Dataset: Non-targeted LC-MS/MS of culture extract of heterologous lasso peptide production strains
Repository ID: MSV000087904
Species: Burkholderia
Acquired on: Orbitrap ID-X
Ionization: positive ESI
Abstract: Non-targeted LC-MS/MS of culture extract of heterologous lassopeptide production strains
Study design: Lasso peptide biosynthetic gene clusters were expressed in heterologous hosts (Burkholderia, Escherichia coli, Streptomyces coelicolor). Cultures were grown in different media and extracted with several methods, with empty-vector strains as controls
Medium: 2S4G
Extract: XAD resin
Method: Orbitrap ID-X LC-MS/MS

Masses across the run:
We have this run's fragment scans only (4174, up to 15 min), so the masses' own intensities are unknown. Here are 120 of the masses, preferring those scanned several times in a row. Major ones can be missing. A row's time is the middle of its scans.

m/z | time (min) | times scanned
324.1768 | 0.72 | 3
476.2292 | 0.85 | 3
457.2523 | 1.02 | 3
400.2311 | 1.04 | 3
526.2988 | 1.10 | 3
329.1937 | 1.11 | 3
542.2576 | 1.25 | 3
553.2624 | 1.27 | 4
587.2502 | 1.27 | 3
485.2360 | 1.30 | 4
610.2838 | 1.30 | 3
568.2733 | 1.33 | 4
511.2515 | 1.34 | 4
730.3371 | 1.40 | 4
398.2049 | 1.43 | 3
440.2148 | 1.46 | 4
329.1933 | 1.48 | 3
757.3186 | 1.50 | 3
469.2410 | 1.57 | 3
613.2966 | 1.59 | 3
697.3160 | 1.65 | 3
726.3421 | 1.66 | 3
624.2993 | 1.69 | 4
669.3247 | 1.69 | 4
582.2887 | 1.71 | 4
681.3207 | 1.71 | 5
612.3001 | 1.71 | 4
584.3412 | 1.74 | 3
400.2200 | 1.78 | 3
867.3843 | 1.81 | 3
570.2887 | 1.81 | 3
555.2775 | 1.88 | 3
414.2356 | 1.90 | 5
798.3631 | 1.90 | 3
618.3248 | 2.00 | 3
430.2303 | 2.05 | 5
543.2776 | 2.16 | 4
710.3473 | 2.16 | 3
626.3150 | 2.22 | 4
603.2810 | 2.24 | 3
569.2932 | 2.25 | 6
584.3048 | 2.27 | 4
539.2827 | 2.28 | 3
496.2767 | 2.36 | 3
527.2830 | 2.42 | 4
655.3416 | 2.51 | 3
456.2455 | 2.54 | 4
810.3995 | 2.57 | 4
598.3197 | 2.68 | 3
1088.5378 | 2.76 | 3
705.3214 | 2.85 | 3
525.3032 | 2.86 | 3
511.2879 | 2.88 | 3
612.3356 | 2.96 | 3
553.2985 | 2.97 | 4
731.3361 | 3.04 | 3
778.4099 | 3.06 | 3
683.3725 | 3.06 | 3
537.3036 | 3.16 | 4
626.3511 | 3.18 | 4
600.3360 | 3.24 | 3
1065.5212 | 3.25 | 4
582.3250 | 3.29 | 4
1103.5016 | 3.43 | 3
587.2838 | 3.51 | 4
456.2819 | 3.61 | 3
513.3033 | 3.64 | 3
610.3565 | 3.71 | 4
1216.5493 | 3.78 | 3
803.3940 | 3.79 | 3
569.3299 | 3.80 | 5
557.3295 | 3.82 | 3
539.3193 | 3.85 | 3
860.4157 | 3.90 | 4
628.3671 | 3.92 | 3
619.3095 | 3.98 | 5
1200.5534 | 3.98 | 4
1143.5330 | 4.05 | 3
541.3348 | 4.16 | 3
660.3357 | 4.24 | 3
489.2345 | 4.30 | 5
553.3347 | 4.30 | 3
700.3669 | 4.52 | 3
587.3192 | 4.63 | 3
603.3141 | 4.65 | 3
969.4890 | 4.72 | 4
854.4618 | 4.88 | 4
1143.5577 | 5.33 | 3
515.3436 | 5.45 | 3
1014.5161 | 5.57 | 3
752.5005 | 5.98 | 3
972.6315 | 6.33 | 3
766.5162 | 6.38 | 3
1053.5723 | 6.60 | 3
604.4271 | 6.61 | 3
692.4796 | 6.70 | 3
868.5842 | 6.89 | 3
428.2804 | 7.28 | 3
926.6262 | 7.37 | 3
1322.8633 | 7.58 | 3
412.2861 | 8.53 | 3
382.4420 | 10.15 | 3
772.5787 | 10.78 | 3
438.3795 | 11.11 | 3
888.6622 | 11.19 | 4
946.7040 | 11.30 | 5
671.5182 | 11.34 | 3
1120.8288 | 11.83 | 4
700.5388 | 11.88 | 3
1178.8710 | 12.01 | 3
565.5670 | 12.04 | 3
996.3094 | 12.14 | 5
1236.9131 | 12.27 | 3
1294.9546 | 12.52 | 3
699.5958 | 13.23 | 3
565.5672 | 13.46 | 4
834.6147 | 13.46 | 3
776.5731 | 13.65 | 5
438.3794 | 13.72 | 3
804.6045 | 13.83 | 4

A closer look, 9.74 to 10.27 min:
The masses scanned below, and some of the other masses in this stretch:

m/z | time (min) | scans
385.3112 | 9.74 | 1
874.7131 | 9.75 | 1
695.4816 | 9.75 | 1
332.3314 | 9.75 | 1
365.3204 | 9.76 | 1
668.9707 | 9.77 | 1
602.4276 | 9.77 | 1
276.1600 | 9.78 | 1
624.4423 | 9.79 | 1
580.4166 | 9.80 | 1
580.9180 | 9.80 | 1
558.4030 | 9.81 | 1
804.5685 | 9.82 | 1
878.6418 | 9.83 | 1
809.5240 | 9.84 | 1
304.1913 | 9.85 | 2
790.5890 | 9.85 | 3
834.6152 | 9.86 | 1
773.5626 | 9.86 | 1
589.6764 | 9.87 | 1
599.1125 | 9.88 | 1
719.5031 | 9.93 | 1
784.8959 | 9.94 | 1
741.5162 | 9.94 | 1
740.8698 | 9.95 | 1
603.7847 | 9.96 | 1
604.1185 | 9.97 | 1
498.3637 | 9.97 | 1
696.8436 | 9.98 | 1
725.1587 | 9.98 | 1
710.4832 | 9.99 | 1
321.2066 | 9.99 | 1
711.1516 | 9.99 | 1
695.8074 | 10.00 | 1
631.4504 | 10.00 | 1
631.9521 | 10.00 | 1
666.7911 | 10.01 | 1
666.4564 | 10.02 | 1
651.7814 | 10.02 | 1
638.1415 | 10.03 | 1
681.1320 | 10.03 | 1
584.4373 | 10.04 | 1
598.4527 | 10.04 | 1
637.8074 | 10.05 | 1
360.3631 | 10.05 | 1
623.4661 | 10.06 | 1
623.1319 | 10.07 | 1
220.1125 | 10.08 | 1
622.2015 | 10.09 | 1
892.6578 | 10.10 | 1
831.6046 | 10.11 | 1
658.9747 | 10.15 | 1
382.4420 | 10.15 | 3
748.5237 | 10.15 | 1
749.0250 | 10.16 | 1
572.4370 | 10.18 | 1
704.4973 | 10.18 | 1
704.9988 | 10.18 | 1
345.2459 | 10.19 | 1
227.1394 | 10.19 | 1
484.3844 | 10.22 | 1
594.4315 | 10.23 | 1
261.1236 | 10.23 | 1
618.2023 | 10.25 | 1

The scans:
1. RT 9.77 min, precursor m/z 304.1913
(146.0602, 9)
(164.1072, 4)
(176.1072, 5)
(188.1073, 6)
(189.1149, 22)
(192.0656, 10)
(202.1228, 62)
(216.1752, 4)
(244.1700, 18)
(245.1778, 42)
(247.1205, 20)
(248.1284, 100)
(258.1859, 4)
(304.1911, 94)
The ion is C18H26NO3+.
Assigned peaks:
146.0602: C9H8NO+ (C9H18O2 lost)
164.1072: C10H14NO+ (C8H12O2 lost)
176.1072: C11H14NO+ (C7H12O2 lost)
188.1073: C12H14NO+ (C6H12O2 lost)
189.1149: C12H15NO+•
192.0656: C10H10NO3+ (C8H16 lost)
202.1228: C13H16NO+ (C5H10O2 lost)
216.1752: C15H22N+ (C3H4O3 lost)
244.1700: C16H22NO+ (C2H4O2 lost)
245.1778: C16H23NO+•
247.1205: C14H17NO3+•
248.1284: C14H18NO3+ (C4H8 lost)
258.1859: C17H24NO+ (CH2O2 lost)
304.1911: C18H26NO3+ precursor

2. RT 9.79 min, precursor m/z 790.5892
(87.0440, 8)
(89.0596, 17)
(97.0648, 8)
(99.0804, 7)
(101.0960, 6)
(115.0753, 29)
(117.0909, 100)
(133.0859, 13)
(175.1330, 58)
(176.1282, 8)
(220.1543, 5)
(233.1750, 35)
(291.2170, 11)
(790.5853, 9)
[M+NH4]+ of C39H80O14; best candidate, uncertain: CC(O)COC(C)COC(C)COC(C)COC(C)COC(C)COC(C)COC(C)COC(C)COC(C)COC(C)COC(C)COC(C)CO. Class: Organooxygen compounds.
Assigned peaks:
87.0440: C4H7O2+
89.0596: C4H9O2+
97.0648: C6H9O+
99.0804: C6H11O+
101.0960: C6H13O+
115.0753: C6H11O2+
117.0909: C6H13O2+
133.0859: C6H13O3+
175.1330: C9H19O3+
176.1282: C8H18NO3+
220.1543: C10H22NO4+
233.1750: C12H25O4+
291.2170: C15H31O5+
790.5853: C39H84NO14+ precursor
Ranked candidates for C39H80O14 [M+NH4]+:
CC(O)COC(C)COC(C)COC(C)COC(C)COC(C)COC(C)COC(C)COC(C)COC(C)COC(C)COC(C)COC(C)CO, p=0.53
other, p=0.47

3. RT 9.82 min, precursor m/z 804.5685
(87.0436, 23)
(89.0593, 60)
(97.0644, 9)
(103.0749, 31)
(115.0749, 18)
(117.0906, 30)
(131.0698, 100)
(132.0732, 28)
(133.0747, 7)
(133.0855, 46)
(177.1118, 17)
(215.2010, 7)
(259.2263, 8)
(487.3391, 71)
Ion C39H82NO15+, likely [M+NH4]+ of C39H78O15; structure open. This scan alone may not settle the call.
Assigned peaks:
87.0436: C4H7O2+
89.0593: C4H9O2+
97.0644: C6H9O+
103.0749: C5H11O2+
115.0749: C6H11O2+
117.0906: C6H13O2+
131.0698: C6H11O3+
133.0855: C6H13O3+
177.1118: C8H17O4+
215.2010: C13H27O2+
259.2263: C15H31O3+

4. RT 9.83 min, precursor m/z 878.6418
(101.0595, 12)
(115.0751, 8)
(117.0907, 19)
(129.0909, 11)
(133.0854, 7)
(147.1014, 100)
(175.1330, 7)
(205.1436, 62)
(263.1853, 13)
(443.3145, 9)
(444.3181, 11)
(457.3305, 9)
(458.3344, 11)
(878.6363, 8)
Ion formula probably C43H92NO16+.
Assigned peaks:
101.0595: C5H9O2+
115.0751: C6H11O2+
117.0907: C6H13O2+
129.0909: C7H13O2+
133.0854: C6H13O3+
147.1014: C7H15O3+
175.1330: C9H19O3+
205.1436: C10H21O4+
263.1853: C13H27O5+
443.3145: C28H43O4+
457.3305: C29H45O4+
878.6363: C43H92NO16+ precursor
Ranked candidates for C43H88O16 [M+NH4]+:
CC(CO)OCC(C)OCC(C)OCC(C)OCC(C)OCC(C)OCC(C)OCC(C)OCC(C)OCC(C)OCC(C)OCC(C)OCC(C)OCCOCCO (in silico), p=0.11
COCC(O)COC(C)COC(C)COC(C)COC(C)COC(C)COC(C)COC(C)COC(C)COC(C)COC(C)COC(C)COC(C)COC(C)CO, p=0.04
other, p=0.85

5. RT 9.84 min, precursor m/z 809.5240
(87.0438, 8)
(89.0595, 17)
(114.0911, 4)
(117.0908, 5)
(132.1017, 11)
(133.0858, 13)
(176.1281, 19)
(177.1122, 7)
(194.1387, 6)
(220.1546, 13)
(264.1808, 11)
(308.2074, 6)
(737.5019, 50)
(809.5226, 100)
Appears at about the same time as scan 3, and the two masses fit one molecule, C39H78O15, as [M+NH4]+ there and [M+Na]+ here. So this ion is probably C39H78NaO15+.
Assigned peaks:
87.0438: C4H7O2+
89.0595: C4H9O2+
117.0908: C6H13O2+
133.0858: C6H13O3+
177.1122: C8H17O4+
809.5226: C39H78NaO15+ precursor

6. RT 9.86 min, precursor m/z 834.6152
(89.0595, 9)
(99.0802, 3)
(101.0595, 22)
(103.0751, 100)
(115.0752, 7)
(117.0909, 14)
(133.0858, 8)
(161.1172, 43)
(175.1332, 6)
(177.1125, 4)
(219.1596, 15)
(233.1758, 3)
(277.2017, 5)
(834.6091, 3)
Ion formula probably C41H88NO15+.
Assigned peaks:
89.0595: C4H9O2+
101.0595: C5H9O2+
103.0751: C5H11O2+
115.0752: C6H11O2+
117.0909: C6H13O2+
133.0858: C6H13O3+
161.1172: C8H17O3+
175.1332: C9H19O3+
219.1596: C11H23O4+
277.2017: C14H29O5+
834.6091: C41H88NO15+ precursor
Ranked candidates for C41H84O15 [M+NH4]+:
CCOCC(O)COC(C)COC(C)COC(C)COC(C)COC(C)COC(C)COC(C)COC(C)COC(C)COC(C)COC(C)COC(C)CO, p=0.11
CC(O)COC(C)COC(C)COC(C)COC(C)COC(C)COC(C)COC(C)COC(C)COC(C)COC(C)COC(C)COC(C)COCCO (in silico), p=0.09
CC(CO)OCC(C)OCC(C)OCC(C)OCC(C)OCC(C)OCC(C)OCC(C)OCC(C)OCC(C)OCC(C)OCC(C)OCC(C)OCCO (in silico), p=0.04
other, p=0.76

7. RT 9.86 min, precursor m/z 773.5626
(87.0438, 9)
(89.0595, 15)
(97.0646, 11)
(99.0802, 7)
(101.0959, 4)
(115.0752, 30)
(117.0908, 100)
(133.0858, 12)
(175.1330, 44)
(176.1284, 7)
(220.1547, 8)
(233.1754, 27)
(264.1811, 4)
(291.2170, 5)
[M+H]+ of C39H80O14; best candidate, uncertain: CC(O)COC(C)COC(C)COC(C)COC(C)COC(C)COC(C)COC(C)COC(C)COC(C)COC(C)COC(C)COC(C)CO.
Assigned peaks:
87.0438: C4H7O2+
89.0595: C4H9O2+
97.0646: C6H9O+
99.0802: C6H11O+
115.0752: C6H11O2+
117.0908: C6H13O2+
133.0858: C6H13O3+
175.1330: C9H19O3+
233.1754: C12H25O4+
291.2170: C15H31O5+
Ranked candidates for C39H80O14 [M+H]+:
CC(O)COC(C)COC(C)COC(C)COC(C)COC(C)COC(C)COC(C)COC(C)COC(C)COC(C)COC(C)COC(C)CO, p=0.62
other, p=0.38

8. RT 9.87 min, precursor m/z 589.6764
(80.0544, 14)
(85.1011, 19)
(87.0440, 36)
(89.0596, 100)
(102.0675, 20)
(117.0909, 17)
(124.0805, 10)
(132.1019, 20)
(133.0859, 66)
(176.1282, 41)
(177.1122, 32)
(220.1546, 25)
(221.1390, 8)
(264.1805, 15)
By mass alone: 133.0859 C6H13O3+, 132.1019 C6H14NO2+, 117.0909 C6H13O2+, 89.0596 C4H9O2+, 87.0440 C4H7O2+, 85.1011 C6H13+. Possible markers: 133.0859 (polyethylene glycol unit), 89.0596 (polyethylene glycol unit). No confident formula. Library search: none.

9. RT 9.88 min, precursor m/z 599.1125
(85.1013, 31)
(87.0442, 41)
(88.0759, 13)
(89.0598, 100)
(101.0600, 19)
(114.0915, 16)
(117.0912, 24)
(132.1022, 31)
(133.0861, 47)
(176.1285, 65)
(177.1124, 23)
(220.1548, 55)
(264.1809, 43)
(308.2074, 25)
By mass alone: 133.0861 C6H13O3+, 132.1022 C6H14NO2+, 117.0912 C6H13O2+, 114.0915 C6H12NO+, 101.0600 C5H9O2+, 89.0598 C4H9O2+, 88.0759 C4H10NO+, 87.0442 C4H7O2+, 85.1013 C6H13+. Possible markers: 133.0861 (polyethylene glycol unit), 89.0598 (polyethylene glycol unit). No confident formula. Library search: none.

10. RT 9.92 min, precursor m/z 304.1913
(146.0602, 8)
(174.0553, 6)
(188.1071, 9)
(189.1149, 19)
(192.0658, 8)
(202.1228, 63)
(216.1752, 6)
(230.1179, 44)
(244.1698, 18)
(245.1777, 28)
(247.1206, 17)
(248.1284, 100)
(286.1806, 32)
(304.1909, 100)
The ion is C18H26NO3+.
Assigned peaks:
146.0602: C9H8NO+ (C9H18O2 lost)
174.0553: C10H8NO2+ (C8H18O lost)
188.1071: C12H14NO+ (C6H12O2 lost)
189.1149: C12H15NO+•
192.0658: C10H10NO3+ (C8H16 lost)
202.1228: C13H16NO+ (C5H10O2 lost)
216.1752: C15H22N+ (C3H4O3 lost)
230.1179: C14H16NO2+ (C4H10O lost)
244.1698: C16H22NO+ (C2H4O2 lost)
245.1777: C16H23NO+•
247.1206: C14H17NO3+•
248.1284: C14H18NO3+ (C4H8 lost)
286.1806: C18H24NO2+ (H2O lost)
304.1909: C18H26NO3+ precursor

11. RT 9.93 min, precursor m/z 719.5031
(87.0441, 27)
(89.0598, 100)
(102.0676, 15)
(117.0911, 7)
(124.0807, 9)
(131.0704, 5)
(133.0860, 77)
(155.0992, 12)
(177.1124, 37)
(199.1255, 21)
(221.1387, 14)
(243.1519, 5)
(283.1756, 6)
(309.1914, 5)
By mass alone: 133.0860 C6H13O3+, 131.0704 C6H11O3+, 117.0911 C6H13O2+, 89.0598 C4H9O2+, 87.0441 C4H7O2+. Possible markers: 133.0860 (polyethylene glycol unit), 89.0598 (polyethylene glycol unit). No confident formula. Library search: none.

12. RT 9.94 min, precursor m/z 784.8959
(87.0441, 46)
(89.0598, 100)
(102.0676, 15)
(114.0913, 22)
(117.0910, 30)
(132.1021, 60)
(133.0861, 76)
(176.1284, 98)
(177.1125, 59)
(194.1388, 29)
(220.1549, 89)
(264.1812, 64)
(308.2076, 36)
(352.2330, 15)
By mass alone: 133.0861 C6H13O3+, 132.1021 C6H14NO2+, 117.0910 C6H13O2+, 114.0913 C6H12NO+, 89.0598 C4H9O2+, 87.0441 C4H7O2+. Possible markers: 133.0861 (polyethylene glycol unit), 89.0598 (polyethylene glycol unit). No confident formula. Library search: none.

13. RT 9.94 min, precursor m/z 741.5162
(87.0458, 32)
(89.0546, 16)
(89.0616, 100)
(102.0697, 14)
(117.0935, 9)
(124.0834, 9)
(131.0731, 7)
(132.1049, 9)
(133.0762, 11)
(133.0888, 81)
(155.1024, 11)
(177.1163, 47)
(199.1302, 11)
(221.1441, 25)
By mass alone: 133.0762 C8H9N2+. No confident formula. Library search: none.

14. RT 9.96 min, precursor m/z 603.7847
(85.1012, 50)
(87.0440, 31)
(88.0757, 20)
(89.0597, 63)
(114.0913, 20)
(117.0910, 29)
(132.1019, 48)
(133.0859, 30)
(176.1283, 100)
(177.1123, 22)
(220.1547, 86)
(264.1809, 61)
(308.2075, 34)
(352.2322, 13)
By mass alone: 133.0859 C6H13O3+, 132.1019 C6H14NO2+, 117.0910 C6H13O2+, 114.0913 C6H12NO+, 89.0597 C4H9O2+, 88.0757 C4H10NO+, 87.0440 C4H7O2+, 85.1012 C6H13+. Possible markers: 133.0859 (polyethylene glycol unit), 89.0597 (polyethylene glycol unit). No confident formula. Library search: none.

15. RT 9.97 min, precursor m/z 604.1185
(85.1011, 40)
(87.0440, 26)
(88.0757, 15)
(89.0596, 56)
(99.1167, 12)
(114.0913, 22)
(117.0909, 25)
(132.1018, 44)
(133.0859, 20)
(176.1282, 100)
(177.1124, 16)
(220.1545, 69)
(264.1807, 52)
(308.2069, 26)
By mass alone: 133.0859 C6H13O3+, 132.1018 C6H14NO2+, 117.0909 C6H13O2+, 114.0913 C6H12NO+, 99.1167 C7H15+, 89.0596 C4H9O2+, 88.0757 C4H10NO+, 87.0440 C4H7O2+, 85.1011 C6H13+. Possible markers: 133.0859 (polyethylene glycol unit), 89.0596 (polyethylene glycol unit). Formula candidates: C20H30NO18S+, score 0.11. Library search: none.

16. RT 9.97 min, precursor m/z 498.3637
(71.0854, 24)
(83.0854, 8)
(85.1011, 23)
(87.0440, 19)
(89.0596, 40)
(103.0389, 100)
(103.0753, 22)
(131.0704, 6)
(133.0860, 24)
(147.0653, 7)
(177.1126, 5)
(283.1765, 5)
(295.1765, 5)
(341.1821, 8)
Likely CCCCCCCCCCOCCOCCOCCOCCOCCOCCOCC(=O)O or a close isomer (C24H48O9, [M+NH4]+). Class: Carboxylic acids and derivatives.
Assigned peaks:
71.0854: C5H11+
83.0854: C6H11+
85.1011: C6H13+
87.0440: C4H7O2+
89.0596: C4H9O2+
103.0389: C4H7O3+
103.0753: C5H11O2+
131.0704: C6H11O3+
133.0860: C6H13O3+
147.0653: C6H11O4+
177.1126: C8H17O4+
283.1765: C12H27O7+
295.1765: C13H27O7+
341.1821: C14H29O9+ (C10H23N lost)

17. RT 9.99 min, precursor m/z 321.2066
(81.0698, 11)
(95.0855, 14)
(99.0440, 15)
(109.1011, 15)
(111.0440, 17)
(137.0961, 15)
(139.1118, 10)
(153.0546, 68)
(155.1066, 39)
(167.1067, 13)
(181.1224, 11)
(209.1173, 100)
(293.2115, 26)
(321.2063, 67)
Ion C19H29O4+, likely [M+H]+ of C19H28O4; structure open.
Assigned peaks:
81.0698: C6H9+
95.0855: C7H11+
99.0440: C5H7O2+
109.1011: C8H13+
111.0440: C6H7O2+
137.0961: C9H13O+ (C10H16O3 lost)
139.1118: C9H15O+ (C10H14O3 lost)
153.0546: C8H9O3+ (C11H20O lost)
155.1066: C9H15O2+ (C10H14O2 lost)
167.1067: C10H15O2+ (C9H14O2 lost)
181.1224: C11H17O2+ (C8H12O2 lost)
209.1173: C12H17O3+ (C7H12O lost)
293.2115: C18H29O3+ (CO lost)
321.2063: C19H29O4+ precursor

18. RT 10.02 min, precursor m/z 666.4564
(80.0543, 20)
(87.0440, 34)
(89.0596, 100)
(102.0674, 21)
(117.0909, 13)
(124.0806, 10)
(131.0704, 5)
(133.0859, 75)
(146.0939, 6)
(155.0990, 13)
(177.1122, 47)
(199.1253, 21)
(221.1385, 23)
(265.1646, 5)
By mass alone: 133.0859 C6H13O3+, 117.0909 C6H13O2+, 89.0596 C4H9O2+, 87.0440 C4H7O2+. Possible markers: 133.0859 (polyethylene glycol unit), 89.0596 (polyethylene glycol unit). No confident formula. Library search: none.

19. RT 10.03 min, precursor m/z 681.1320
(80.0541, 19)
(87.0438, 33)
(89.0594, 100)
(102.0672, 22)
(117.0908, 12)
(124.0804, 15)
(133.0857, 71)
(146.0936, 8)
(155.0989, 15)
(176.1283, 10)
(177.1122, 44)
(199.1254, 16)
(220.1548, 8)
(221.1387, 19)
By mass alone: 133.0857 C6H13O3+, 89.0594 C4H9O2+, 87.0438 C4H7O2+. Possible markers: 133.0857 (polyethylene glycol unit), 89.0594 (polyethylene glycol unit). No confident formula. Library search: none.

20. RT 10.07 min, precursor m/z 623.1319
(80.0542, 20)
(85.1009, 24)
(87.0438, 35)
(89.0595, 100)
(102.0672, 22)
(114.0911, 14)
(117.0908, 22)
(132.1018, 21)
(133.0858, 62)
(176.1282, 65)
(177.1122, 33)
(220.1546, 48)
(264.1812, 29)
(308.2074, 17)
By mass alone: 133.0858 C6H13O3+, 132.1018 C6H14NO2+, 89.0595 C4H9O2+, 87.0438 C4H7O2+, 85.1009 C6H13+. Possible markers: 133.0858 (polyethylene glycol unit), 89.0595 (polyethylene glycol unit). No confident formula. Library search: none.

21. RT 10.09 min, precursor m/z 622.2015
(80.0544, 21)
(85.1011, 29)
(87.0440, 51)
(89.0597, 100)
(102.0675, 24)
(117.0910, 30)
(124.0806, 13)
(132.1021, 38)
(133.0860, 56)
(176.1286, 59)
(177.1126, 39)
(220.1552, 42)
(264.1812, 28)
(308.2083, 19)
By mass alone: 133.0860 C6H13O3+, 132.1021 C6H14NO2+, 117.0910 C6H13O2+, 89.0597 C4H9O2+, 87.0440 C4H7O2+, 85.1011 C6H13+. Possible markers: 133.0860 (polyethylene glycol unit), 89.0597 (polyethylene glycol unit). No confident formula. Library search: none.

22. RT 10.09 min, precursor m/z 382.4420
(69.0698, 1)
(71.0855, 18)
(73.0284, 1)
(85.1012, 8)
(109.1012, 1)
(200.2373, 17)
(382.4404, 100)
The ion is C26H56N+. Class: Organonitrogen compounds.
Assigned peaks:
71.0855: C5H11+
85.1012: C6H13+
200.2373: C13H30N+ (C13H26 lost)
382.4404: C26H56N+ precursor

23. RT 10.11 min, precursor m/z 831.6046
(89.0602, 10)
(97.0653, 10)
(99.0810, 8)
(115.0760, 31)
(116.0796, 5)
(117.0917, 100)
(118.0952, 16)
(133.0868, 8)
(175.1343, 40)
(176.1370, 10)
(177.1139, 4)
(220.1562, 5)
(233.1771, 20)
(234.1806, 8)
The ion is C42H87O15+. This ion alone may not settle the call.
Assigned peaks:
89.0602: C4H9O2+
97.0653: C6H9O+
99.0810: C6H11O+
115.0760: C6H11O2+
117.0917: C6H13O2+
133.0868: C6H13O3+

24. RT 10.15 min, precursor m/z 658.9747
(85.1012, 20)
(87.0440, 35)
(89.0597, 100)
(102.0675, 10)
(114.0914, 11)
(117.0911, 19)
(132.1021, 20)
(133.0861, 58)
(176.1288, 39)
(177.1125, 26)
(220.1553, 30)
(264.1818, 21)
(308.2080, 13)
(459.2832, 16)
By mass alone: 133.0861 C6H13O3+, 132.1021 C6H14NO2+, 117.0911 C6H13O2+, 114.0914 C6H12NO+, 89.0597 C4H9O2+, 87.0440 C4H7O2+, 85.1012 C6H13+. Possible markers: 133.0861 (polyethylene glycol unit), 89.0597 (polyethylene glycol unit). No confident formula. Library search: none.

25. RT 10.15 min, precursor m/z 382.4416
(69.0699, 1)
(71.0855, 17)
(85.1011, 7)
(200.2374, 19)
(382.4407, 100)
The ion is C26H56N+. Class: Organonitrogen compounds.
Assigned peaks:
71.0855: C5H11+
85.1011: C6H13+
200.2374: C13H30N+ (C13H26 lost)
382.4407: C26H56N+ precursor

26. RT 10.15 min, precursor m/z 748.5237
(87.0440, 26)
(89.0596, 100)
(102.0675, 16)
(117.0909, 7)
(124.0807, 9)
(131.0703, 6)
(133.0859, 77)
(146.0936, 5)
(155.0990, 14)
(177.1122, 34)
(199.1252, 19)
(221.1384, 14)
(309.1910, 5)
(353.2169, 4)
By mass alone: 133.0859 C6H13O3+, 131.0703 C6H11O3+, 117.0909 C6H13O2+, 89.0596 C4H9O2+, 87.0440 C4H7O2+. Possible markers: 133.0859 (polyethylene glycol unit), 89.0596 (polyethylene glycol unit). No confident formula. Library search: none.

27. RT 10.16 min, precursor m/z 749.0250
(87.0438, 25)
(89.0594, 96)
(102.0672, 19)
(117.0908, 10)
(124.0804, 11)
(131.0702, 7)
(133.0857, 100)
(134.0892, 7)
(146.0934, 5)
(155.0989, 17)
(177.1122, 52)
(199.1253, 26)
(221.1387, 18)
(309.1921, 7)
By mass alone: 133.0857 C6H13O3+, 131.0702 C6H11O3+, 89.0594 C4H9O2+, 87.0438 C4H7O2+. Possible markers: 133.0857 (polyethylene glycol unit), 89.0594 (polyethylene glycol unit). No confident formula. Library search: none.

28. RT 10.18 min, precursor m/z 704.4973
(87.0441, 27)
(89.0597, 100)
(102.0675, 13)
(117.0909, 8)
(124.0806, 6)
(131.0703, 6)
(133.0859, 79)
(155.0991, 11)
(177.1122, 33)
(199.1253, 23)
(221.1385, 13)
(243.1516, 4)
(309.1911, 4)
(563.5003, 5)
By mass alone: 133.0859 C6H13O3+, 131.0703 C6H11O3+, 117.0909 C6H13O2+, 89.0597 C4H9O2+, 87.0441 C4H7O2+. Possible markers: 133.0859 (polyethylene glycol unit), 89.0597 (polyethylene glycol unit). No confident formula. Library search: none.

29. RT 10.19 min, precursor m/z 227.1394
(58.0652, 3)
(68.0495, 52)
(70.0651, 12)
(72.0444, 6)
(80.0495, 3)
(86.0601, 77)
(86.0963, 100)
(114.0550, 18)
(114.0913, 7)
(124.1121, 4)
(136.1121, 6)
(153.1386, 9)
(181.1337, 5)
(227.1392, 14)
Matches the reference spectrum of cyclo(L-Leu-L-4-Hyp). Formula C11H18N2O3, ion [M+H]+, structure CC(C)CC1NC(=O)C2CC(O)CN2C1=O. Stereochemistry is not determined.
Assigned peaks:
58.0652: C3H8N+ (C8H11NO3 lost)
68.0495: C4H6N+ (C7H13NO3 lost)
70.0651: C4H8N+ (C7H11NO3 lost)
72.0444: C3H6NO+ (C8H13NO2 lost)
80.0495: C5H6N+ (C6H13NO3 lost)
86.0601: C4H8NO+ (C7H11NO2 lost)
86.0963: C5H12N+ (C6H7NO3 lost)
114.0550: C5H8NO2+ (C6H11NO lost)
114.0913: C6H12NO+ (C5H7NO2 lost)
124.1121: C8H14N+ (C3H5NO3 lost)
136.1121: C9H14N+ (C2H5NO3 lost)
153.1386: C9H17N2+ (C2H2O3 lost)
181.1337: C10H17N2O+ (CH2O2 lost)
227.1392: C11H19N2O3+ precursor

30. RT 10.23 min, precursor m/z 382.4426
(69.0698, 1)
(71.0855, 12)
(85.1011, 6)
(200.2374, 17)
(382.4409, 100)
The ion is C26H56N+. Class: Organonitrogen compounds.
Assigned peaks:
71.0855: C5H11+
85.1011: C6H13+
200.2374: C13H30N+ (C13H26 lost)
382.4409: C26H56N+ precursor

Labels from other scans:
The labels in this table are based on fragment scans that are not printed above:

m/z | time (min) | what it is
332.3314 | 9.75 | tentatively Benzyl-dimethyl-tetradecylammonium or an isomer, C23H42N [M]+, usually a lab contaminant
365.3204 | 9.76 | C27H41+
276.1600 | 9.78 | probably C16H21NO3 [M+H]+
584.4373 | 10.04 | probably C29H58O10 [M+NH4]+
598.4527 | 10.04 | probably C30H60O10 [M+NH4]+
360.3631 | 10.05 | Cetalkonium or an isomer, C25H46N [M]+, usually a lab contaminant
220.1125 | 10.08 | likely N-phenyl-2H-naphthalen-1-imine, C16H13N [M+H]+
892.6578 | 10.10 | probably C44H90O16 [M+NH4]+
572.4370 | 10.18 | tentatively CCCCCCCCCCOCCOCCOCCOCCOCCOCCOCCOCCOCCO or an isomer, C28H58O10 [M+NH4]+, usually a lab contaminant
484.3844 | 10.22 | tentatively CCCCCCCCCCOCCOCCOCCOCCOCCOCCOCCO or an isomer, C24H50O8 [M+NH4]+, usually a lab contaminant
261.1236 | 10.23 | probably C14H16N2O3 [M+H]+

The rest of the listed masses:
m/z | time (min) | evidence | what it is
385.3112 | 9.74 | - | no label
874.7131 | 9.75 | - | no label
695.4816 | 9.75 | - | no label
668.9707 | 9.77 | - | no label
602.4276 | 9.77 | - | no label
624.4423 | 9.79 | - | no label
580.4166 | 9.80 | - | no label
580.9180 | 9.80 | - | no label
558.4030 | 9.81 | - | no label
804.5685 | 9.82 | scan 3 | probably C39H78O15 [M+NH4]+
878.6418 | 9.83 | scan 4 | tentatively C43H92NO16+
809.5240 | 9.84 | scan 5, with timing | probably [M+Na]+ of the molecule that gives 804.5685 (C39H78O15)
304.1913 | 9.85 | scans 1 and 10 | C18H26NO3+
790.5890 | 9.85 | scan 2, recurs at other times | tentatively CC(O)COC(C)COC(C)COC(C)COC(C)COC(C)COC(C)COC(C)COC(C)COC(C)COC(C)COC(C)COC(C)CO, C39H80O14 [M+NH4]+, usually a lab contaminant (perhaps background, or a peak's tail)
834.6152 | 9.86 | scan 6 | tentatively C41H88NO15+
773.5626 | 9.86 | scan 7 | tentatively CC(O)COC(C)COC(C)COC(C)COC(C)COC(C)COC(C)COC(C)COC(C)COC(C)COC(C)COC(C)COC(C)CO, C39H80O14 [M+H]+, usually a lab contaminant
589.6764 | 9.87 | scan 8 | no label
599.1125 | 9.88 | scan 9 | no label
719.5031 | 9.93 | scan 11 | no label
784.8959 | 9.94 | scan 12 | no label
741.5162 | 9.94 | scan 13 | no label
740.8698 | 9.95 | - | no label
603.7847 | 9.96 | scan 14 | no label
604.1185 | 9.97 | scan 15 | no label
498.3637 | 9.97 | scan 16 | likely CCCCCCCCCCOCCOCCOCCOCCOCCOCCOCC(=O)O or an isomer, C24H48O9 [M+NH4]+, usually a lab contaminant
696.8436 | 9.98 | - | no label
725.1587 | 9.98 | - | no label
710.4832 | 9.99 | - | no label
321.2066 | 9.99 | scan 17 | probably C19H28O4 [M+H]+
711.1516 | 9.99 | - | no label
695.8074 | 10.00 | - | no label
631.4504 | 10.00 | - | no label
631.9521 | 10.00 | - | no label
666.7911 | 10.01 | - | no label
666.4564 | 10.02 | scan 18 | no label
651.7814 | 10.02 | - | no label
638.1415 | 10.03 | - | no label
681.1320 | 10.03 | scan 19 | no label
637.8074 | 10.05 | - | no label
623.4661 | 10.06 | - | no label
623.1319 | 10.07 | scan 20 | no label
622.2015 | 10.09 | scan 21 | no label
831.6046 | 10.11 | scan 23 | probably C42H87O15+
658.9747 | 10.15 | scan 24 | no label
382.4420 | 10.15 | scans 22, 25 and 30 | C26H56N+
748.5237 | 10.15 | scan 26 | no label
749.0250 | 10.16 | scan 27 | no label
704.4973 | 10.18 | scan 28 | no label
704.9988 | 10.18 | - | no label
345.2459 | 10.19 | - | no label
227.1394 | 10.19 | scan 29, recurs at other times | putatively cyclo(L-Leu-L-4-Hyp) or an isomer, C11H18N2O3 [M+H]+ (perhaps background, or a peak's tail)
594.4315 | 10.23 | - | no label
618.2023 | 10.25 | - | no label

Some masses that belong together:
- At 9.82 min, 2 masses probably come from one molecule, C39H78O15: 804.5685 [M+NH4]+ and 809.5240 [M+Na]+.